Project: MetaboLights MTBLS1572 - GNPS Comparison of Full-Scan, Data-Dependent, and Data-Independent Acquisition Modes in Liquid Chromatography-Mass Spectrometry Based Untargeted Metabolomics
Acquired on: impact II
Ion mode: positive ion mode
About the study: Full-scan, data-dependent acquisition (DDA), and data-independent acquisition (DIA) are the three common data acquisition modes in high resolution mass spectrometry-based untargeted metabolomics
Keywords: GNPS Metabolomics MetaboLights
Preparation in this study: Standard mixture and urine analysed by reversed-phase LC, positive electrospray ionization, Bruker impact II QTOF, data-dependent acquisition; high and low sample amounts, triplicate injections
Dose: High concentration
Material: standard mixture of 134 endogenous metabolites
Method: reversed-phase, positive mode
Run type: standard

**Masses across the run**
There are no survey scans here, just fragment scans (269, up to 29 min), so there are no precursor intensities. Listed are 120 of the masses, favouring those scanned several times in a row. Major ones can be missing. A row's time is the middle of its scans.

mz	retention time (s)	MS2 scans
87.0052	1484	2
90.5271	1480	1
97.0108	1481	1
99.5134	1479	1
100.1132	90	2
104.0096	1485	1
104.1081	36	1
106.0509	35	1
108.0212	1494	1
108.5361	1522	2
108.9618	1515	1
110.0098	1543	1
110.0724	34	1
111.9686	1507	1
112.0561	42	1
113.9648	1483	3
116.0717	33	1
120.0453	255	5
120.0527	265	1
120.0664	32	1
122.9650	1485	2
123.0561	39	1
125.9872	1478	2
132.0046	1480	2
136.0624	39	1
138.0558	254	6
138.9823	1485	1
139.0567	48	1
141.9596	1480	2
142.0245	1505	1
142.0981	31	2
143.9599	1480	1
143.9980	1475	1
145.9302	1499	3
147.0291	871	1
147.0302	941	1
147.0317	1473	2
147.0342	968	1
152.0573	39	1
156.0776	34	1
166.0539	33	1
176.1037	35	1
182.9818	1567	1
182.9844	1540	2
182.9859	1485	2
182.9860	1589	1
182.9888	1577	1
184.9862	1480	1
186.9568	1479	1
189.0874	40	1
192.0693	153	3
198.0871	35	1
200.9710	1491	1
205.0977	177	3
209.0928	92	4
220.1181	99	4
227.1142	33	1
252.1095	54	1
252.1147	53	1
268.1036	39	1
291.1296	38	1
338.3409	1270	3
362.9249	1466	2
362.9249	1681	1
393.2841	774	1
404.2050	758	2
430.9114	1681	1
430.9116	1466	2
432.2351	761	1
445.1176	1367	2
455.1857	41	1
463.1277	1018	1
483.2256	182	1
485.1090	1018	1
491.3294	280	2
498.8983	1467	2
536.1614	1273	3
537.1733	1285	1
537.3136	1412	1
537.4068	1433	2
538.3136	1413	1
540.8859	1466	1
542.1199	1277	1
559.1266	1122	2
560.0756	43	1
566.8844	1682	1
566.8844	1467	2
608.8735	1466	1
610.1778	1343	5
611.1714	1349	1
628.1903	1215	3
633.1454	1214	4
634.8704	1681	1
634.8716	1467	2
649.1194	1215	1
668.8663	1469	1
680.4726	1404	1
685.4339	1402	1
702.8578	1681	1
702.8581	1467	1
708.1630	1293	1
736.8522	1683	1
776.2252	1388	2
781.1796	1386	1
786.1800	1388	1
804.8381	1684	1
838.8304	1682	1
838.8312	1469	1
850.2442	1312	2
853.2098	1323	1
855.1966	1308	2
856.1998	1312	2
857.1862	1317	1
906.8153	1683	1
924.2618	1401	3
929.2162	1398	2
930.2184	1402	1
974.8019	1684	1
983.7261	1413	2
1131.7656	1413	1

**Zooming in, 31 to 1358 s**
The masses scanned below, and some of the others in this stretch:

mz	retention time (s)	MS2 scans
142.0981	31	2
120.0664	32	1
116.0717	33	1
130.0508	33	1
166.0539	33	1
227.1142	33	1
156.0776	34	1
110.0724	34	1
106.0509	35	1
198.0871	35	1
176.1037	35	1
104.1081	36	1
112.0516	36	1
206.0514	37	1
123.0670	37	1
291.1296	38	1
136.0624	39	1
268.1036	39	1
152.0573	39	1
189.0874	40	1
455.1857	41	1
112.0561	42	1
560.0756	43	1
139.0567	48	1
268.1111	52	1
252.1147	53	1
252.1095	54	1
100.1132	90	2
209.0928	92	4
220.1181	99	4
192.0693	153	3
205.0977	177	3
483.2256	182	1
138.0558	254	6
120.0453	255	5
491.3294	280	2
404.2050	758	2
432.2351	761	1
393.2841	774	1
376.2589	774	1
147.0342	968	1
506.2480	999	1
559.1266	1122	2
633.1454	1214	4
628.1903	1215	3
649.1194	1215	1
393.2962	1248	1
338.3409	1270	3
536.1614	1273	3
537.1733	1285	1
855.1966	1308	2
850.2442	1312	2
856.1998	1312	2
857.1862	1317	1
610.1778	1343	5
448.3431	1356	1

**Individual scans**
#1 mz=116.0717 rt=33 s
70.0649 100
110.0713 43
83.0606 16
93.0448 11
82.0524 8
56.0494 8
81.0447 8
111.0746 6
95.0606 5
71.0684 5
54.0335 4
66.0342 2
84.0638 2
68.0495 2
Ion C5H10NO2+, likely [M+H]+ of C5H9NO2; structure open.
Possible structures for C5H9NO2 [M+H]+ (probability): Proline, O=C(O)C1CCCN1 (0.17) | other (0.83)
Peak assignments: 54.0335 = C3H4N+ | 56.0494 = C3H6N+ | 70.0649 = C4H8N+

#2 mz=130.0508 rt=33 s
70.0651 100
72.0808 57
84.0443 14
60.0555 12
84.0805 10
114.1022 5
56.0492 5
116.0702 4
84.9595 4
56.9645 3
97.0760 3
Tentative composition C5H8NO3+. This ion alone may not settle the call.
Peak assignments: 56.0492 = C3H6N+ | 84.0443 = C4H6NO+

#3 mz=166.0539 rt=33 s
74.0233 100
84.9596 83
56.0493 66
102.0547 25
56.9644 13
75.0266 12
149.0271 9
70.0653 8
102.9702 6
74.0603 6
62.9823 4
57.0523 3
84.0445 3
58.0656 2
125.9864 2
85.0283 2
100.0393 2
Likely Methionine sulfoxide, C[S+]([O-])CCC(N)C(=O)O (C5H11NO3S, [M+H]+).
Possible structures for C5H11NO3S [M+H]+ (probability): Methionine sulfoxide, C[S+]([O-])CCC(N)C(=O)O (0.79) | other (0.21)
Peak assignments: 56.0493 = C3H6N+ | 70.0653 = C4H8N+ | 74.0233 = C2H4NO2+ | 74.0603 = C3H8NO+ | 102.0547 = C4H8NO2+ (piece *CCC(N)C(=O)O) | 149.0271 = C5H9O3S+

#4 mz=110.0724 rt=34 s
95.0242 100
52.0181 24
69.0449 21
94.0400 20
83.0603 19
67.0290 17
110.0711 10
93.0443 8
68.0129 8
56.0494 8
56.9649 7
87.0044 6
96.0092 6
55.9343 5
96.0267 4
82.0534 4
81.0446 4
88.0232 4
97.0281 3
The ion is C5H8N3+. May be an in-source fragment.
Peak assignments: 52.0181 = C3H2N+ | 56.0494 = C3H6N+ | 67.0290 = C3H3N2+ | 69.0449 = C3H5N2+ | 83.0603 = C4H7N2+ | 93.0443 = C5H5N2+ | 94.0400 = C4H4N3+ | 110.0711 = precursor

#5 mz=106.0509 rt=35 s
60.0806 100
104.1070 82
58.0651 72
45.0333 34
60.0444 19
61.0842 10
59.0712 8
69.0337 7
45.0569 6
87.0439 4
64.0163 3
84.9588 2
Precursor loses CH2O2 to 60.0444. By mass alone: 60.0444 C2H6NO+, 58.0651 C3H8N+, 45.0333 C2H5O+. No formula scored well. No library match.

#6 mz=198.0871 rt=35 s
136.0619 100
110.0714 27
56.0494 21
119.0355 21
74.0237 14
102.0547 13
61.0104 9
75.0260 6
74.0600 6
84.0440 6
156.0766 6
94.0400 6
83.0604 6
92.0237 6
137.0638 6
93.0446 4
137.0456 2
Likely Citrulline, NC(=O)NCCCC(N)C(=O)O (C6H13N3O3, [M+Na]+). Class: Carboxylic acids and derivatives. This ion alone may not settle the call.
Peak assignments: 56.0494 = C3H6N+ | 74.0237 = C2H4NO2+ | 74.0600 = C3H8NO+ | 83.0604 = C4H7N2+ | 84.0440 = C4H6NO+ | 93.0446 = C5H5N2+ | 94.0400 = C4H4N3+ | 102.0547 = C4H8NO2+ (piece *CCC(N)C(=O)O) | 110.0714 = C5H8N3+ | 156.0766 = C6H10N3O2+

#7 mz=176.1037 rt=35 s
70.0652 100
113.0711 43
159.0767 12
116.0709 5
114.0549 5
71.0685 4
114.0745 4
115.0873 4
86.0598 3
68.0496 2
Comes out with scan 6, and together they fit one molecule, C6H13N3O3, as [M+Na]+ there and [M+H]+ here. [M+H]+, C6H13N3O3, N=C(O)NCCCC(N)C(=O)O, Citrulline [level 2] A positional isomer or stereoisomer could give the same spectrum.
Peak assignments: 68.0496 = C4H6N+ | 70.0652 = C4H8N+ | 86.0598 = C4H8NO+ | 113.0711 = C5H9N2O+ | 114.0549 = C5H8NO2+ | 115.0873 = C5H11N2O+ | 116.0709 = C5H10NO2+ (piece *CCCC(N)C(=O)O) | 159.0767 = C6H11N2O3+

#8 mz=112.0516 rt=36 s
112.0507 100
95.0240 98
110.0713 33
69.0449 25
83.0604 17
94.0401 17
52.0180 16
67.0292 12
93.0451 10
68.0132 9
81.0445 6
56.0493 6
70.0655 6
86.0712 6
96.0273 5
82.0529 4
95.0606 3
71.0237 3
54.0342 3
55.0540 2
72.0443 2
[M+H]+ of C4H5N3O; best candidate, uncertain: Cytosine, N=c1ccnc(O)[nH]1.
Possible structures for C4H5N3O [M+H]+ (probability): Cytosine, N=c1ccnc(O)[nH]1 (0.64) | 1-hydroxypyrimidin-4-imine, N=c1ccn(O)cn1 (0.08) | other (0.28)
Peak assignments: 52.0180 = C3H2N+ | 56.0493 = C3H6N+ | 67.0292 = C3H3N2+ | 68.0132 = C3H2NO+ | 69.0449 = C3H5N2+ | 94.0401 = C4H4N3+ | 95.0240 = C4H3N2O+ | 112.0507 = precursor

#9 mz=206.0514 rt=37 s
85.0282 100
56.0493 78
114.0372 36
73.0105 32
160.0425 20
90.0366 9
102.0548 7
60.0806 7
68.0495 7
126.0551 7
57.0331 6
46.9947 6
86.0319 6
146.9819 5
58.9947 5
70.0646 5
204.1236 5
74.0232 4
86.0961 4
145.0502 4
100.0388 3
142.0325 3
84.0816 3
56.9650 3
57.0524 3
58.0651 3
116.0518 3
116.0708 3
Ion C7H12NO4S+, likely [M+H]+ of C7H11NO4S; structure open. Class: Carboxylic acids and derivatives.
Peak assignments: 46.9947 = CH3S+ | 56.0493 = C3H6N+ | 57.0331 = C3H5O+ | 58.9947 = C2H3S+ | 60.0806 = C3H10N+ | 68.0495 = C4H6N+ | 70.0646 = C4H8N+ | 73.0105 = C3H5S+ | 85.0282 = C4H5O2+ | 90.0366 = C3H8NS+ | 102.0548 = C4H8NO2+ | 114.0372 = C5H8NS+ | 126.0551 = C6H8NO2+ | 160.0425 = C6H10NO2S+

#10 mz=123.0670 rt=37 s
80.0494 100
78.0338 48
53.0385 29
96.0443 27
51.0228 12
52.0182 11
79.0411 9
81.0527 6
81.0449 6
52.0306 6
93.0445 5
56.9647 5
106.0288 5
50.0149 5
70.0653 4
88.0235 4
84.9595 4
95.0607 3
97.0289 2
Tentative composition C5H7N4+.

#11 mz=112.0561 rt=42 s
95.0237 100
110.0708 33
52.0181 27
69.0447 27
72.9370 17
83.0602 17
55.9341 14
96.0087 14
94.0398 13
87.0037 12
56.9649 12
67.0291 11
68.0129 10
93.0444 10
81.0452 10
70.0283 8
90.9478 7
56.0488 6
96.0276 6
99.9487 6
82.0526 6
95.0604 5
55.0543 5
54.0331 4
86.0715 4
No formula scored well. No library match.

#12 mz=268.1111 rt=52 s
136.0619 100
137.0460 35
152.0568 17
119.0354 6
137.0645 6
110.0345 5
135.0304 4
Tentative formulas, best first: C12H15FN3O3+, score 0.34; C12H18N3O2S+, score 0.20. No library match.

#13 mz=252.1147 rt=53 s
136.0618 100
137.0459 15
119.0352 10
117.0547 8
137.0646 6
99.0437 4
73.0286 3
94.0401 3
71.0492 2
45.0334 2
Tentative formulas, best first: C15H14N3O+, score 0.77. Top candidate: [M+H]+ of C15H13N3O. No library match.

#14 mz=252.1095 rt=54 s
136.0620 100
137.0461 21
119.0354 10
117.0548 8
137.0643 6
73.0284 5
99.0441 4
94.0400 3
[M+H]+ of C10H13N5O3; best candidate, uncertain: Deoxyadenosine, Nc1ncnc2c1ncn2C1CC(O)C(CO)O1.
Possible structures for C10H13N5O3 [M+H]+ (probability): Deoxyadenosine, Nc1ncnc2c1ncn2C1CC(O)C(CO)O1 (0.60) | 5'-deoxyadenosine, CC1OC(n2cnc3c(N)ncnc32)C(O)C1O (0.04) | cordycepin, Nc1ncnc2c1ncn2C1OC(CO)CC1O (0.04) | other (0.32)
Peak assignments: 73.0284 = C3H5O2+ | 99.0441 = C5H7O2+ | 117.0548 = C5H9O3+ | 119.0354 = C5H3N4+ | 136.0620 = C5H6N5+ | 137.0461 = C5H5N4O+

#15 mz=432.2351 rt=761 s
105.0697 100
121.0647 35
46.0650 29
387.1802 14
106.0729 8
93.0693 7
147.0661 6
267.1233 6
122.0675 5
Tentative composition C24H34NO6+.
Peak assignments: 46.0650 = C2H8N+ | 93.0693 = C7H9+ | 105.0697 = C8H9+ | 121.0647 = C8H9O+ | 147.0661 = C6H11O4+ | 267.1233 = C14H19O5+ | 387.1802 = C22H27O6+

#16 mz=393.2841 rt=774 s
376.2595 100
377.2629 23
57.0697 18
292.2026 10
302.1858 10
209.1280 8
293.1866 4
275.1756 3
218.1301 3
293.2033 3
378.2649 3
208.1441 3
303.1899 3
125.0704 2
[M+NH4]+ of C21H33N3O3; best candidate, uncertain: CC(C)(C)C(=O)Nc1cc(NC(=O)C(C)(C)C)cc(NC(=O)C(C)(C)C)c1. Class: Benzene and substituted derivatives.
Possible structures for C21H33N3O3 [M+NH4]+ (probability): CC(C)(C)C(=O)Nc1cc(NC(=O)C(C)(C)C)cc(NC(=O)C(C)(C)C)c1 (0.66) | N-[3,5-bis(2-methylbutanoylamino)phenyl]-2-methylbutanamide, CCC(C)C(=O)Nc1cc(NC(=O)C(C)CC)cc(NC(=O)C(C)CC)c1 (0.05) | other (0.29)
Peak assignments: 57.0697 = C4H9+ | 209.1280 = C11H17N2O2+ | 292.2026 = C16H26N3O2+ | 293.1866 = C16H25N2O3+ | 376.2595 = C21H34N3O3+

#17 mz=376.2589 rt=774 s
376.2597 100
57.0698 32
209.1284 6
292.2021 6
Appears at about the same time as scan 16, and the two masses fit one molecule, C21H33N3O3, as [M+NH4]+ there and [M+H]+ here. [M+H]+ of C21H33N3O3; best candidate, uncertain: CC(C)(C)C(=O)Nc1cc(NC(=O)C(C)(C)C)cc(NC(=O)C(C)(C)C)c1.
Possible structures for C21H33N3O3 [M+H]+ (probability): CC(C)(C)C(=O)Nc1cc(NC(=O)C(C)(C)C)cc(NC(=O)C(C)(C)C)c1 (0.66) | other (0.34)
Peak assignments: 57.0698 = C4H9+ | 209.1284 = C11H17N2O2+ | 292.2021 = C16H26N3O2+ | 376.2597 = precursor

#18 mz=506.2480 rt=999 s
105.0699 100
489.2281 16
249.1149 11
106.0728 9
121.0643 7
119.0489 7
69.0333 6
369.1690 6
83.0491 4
Ion C30H36NO6+, likely [M+NH4]+ of C30H32O6; structure open.
Possible structures for C30H32O6 [M+NH4]+ (probability): Cc1ccc(C2OCC(C3OC(c4ccc(C)cc4)OC4COC(c5ccc(C)cc5)OC43)O2)cc1 (0.11) | other (0.89)
Peak assignments: 69.0333 = C4H5O+ | 83.0491 = C5H7O+ | 105.0699 = C8H9+ | 119.0489 = C8H7O+ | 121.0643 = C8H9O+ | 369.1690 = C22H25O5+ | 489.2281 = C30H33O6+

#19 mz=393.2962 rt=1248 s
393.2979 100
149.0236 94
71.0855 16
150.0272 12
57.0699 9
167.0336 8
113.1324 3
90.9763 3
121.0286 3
Ion C22H42NaO4+, likely [M+Na]+ of C22H42O4; structure open.

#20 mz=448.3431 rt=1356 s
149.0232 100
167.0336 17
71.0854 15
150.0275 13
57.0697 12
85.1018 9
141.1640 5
Tentative composition C27H46NO4+.
Peak assignments: 57.0697 = C4H9+ | 71.0854 = C5H11+ | 85.1018 = C6H13+ | 141.1640 = C10H21+ | 149.0232 = C8H5O3+ | 167.0336 = C8H7O4+

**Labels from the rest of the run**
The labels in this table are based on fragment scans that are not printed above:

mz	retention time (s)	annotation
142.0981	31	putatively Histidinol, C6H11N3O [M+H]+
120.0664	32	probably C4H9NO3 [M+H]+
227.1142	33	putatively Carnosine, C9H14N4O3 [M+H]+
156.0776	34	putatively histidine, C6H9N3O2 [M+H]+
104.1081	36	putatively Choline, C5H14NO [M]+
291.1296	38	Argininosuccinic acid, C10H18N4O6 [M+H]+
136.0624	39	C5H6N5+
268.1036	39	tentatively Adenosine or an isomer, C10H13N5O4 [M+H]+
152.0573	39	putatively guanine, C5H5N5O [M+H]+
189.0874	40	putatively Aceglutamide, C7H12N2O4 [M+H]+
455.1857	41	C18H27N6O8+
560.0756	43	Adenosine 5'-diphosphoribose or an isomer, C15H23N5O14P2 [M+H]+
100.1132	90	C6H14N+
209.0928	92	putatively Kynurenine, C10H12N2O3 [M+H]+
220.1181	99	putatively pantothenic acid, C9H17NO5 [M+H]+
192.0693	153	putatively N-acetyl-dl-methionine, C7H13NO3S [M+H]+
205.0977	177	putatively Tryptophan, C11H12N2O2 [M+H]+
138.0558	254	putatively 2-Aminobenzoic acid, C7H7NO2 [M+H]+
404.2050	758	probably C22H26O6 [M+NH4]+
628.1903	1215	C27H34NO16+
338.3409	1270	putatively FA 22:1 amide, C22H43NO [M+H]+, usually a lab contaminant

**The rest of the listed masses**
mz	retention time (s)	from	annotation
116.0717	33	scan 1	probably C5H9NO2 [M+H]+
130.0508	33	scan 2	tentatively C5H8NO3+
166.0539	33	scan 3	likely Methionine sulfoxide, C5H11NO3S [M+H]+
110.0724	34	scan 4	probably C5H8N3+
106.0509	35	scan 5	unknown
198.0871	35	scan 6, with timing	probably [M+Na]+ of the molecule that gives 176.1037 (putatively Citrulline)
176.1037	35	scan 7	putatively Citrulline, C6H13N3O3 [M+H]+
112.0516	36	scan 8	tentatively Cytosine, C4H5N3O [M+H]+
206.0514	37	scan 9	probably C7H11NO4S [M+H]+
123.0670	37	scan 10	tentatively C5H7N4+
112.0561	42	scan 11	unknown
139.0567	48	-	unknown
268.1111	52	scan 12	unknown
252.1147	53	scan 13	unknown
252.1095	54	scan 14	tentatively Deoxyadenosine, C10H13N5O3 [M+H]+
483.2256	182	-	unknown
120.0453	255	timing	probably [M+H-H2O]+ of the molecule that gives 138.0558 (putatively 2-Aminobenzoic acid)
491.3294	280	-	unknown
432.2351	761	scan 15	tentatively C24H34NO6+
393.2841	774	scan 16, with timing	probably [M+NH4]+ of the molecule that gives 376.2589 (C21H33N3O3), usually a lab contaminant
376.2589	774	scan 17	tentatively CC(C)(C)C(=O)Nc1cc(NC(=O)C(C)(C)C)cc(NC(=O)C(C)(C)C)c1, C21H33N3O3 [M+H]+, usually a lab contaminant
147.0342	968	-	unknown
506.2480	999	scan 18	probably C30H32O6 [M+NH4]+
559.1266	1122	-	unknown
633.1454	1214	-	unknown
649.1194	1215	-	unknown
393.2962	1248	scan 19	probably C22H42O4 [M+Na]+
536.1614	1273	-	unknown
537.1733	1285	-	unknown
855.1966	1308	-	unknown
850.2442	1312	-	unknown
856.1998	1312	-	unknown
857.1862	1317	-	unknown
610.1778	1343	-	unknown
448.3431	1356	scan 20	tentatively C27H46NO4+

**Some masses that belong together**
- At 35 s, 2 masses probably come from one molecule, putatively Citrulline (C6H13N3O3): 176.1037 [M+H]+ and 198.0871 [M+Na]+.
- At 254 s, 2 masses probably come from one molecule, putatively 2-Aminobenzoic acid (C7H7NO2): 138.0558 [M+H]+ and 120.0453 [M+H-H2O]+.
- At 774 s, 2 masses probably come from one molecule, tentatively CC(C)(C)C(=O)Nc1cc(NC(=O)C(C)(C)C)cc(NC(=O)C(C)(C)C)c1 (C21H33N3O3), usually a lab contaminant: 376.2589 [M+H]+ and 393.2841 [M+NH4]+.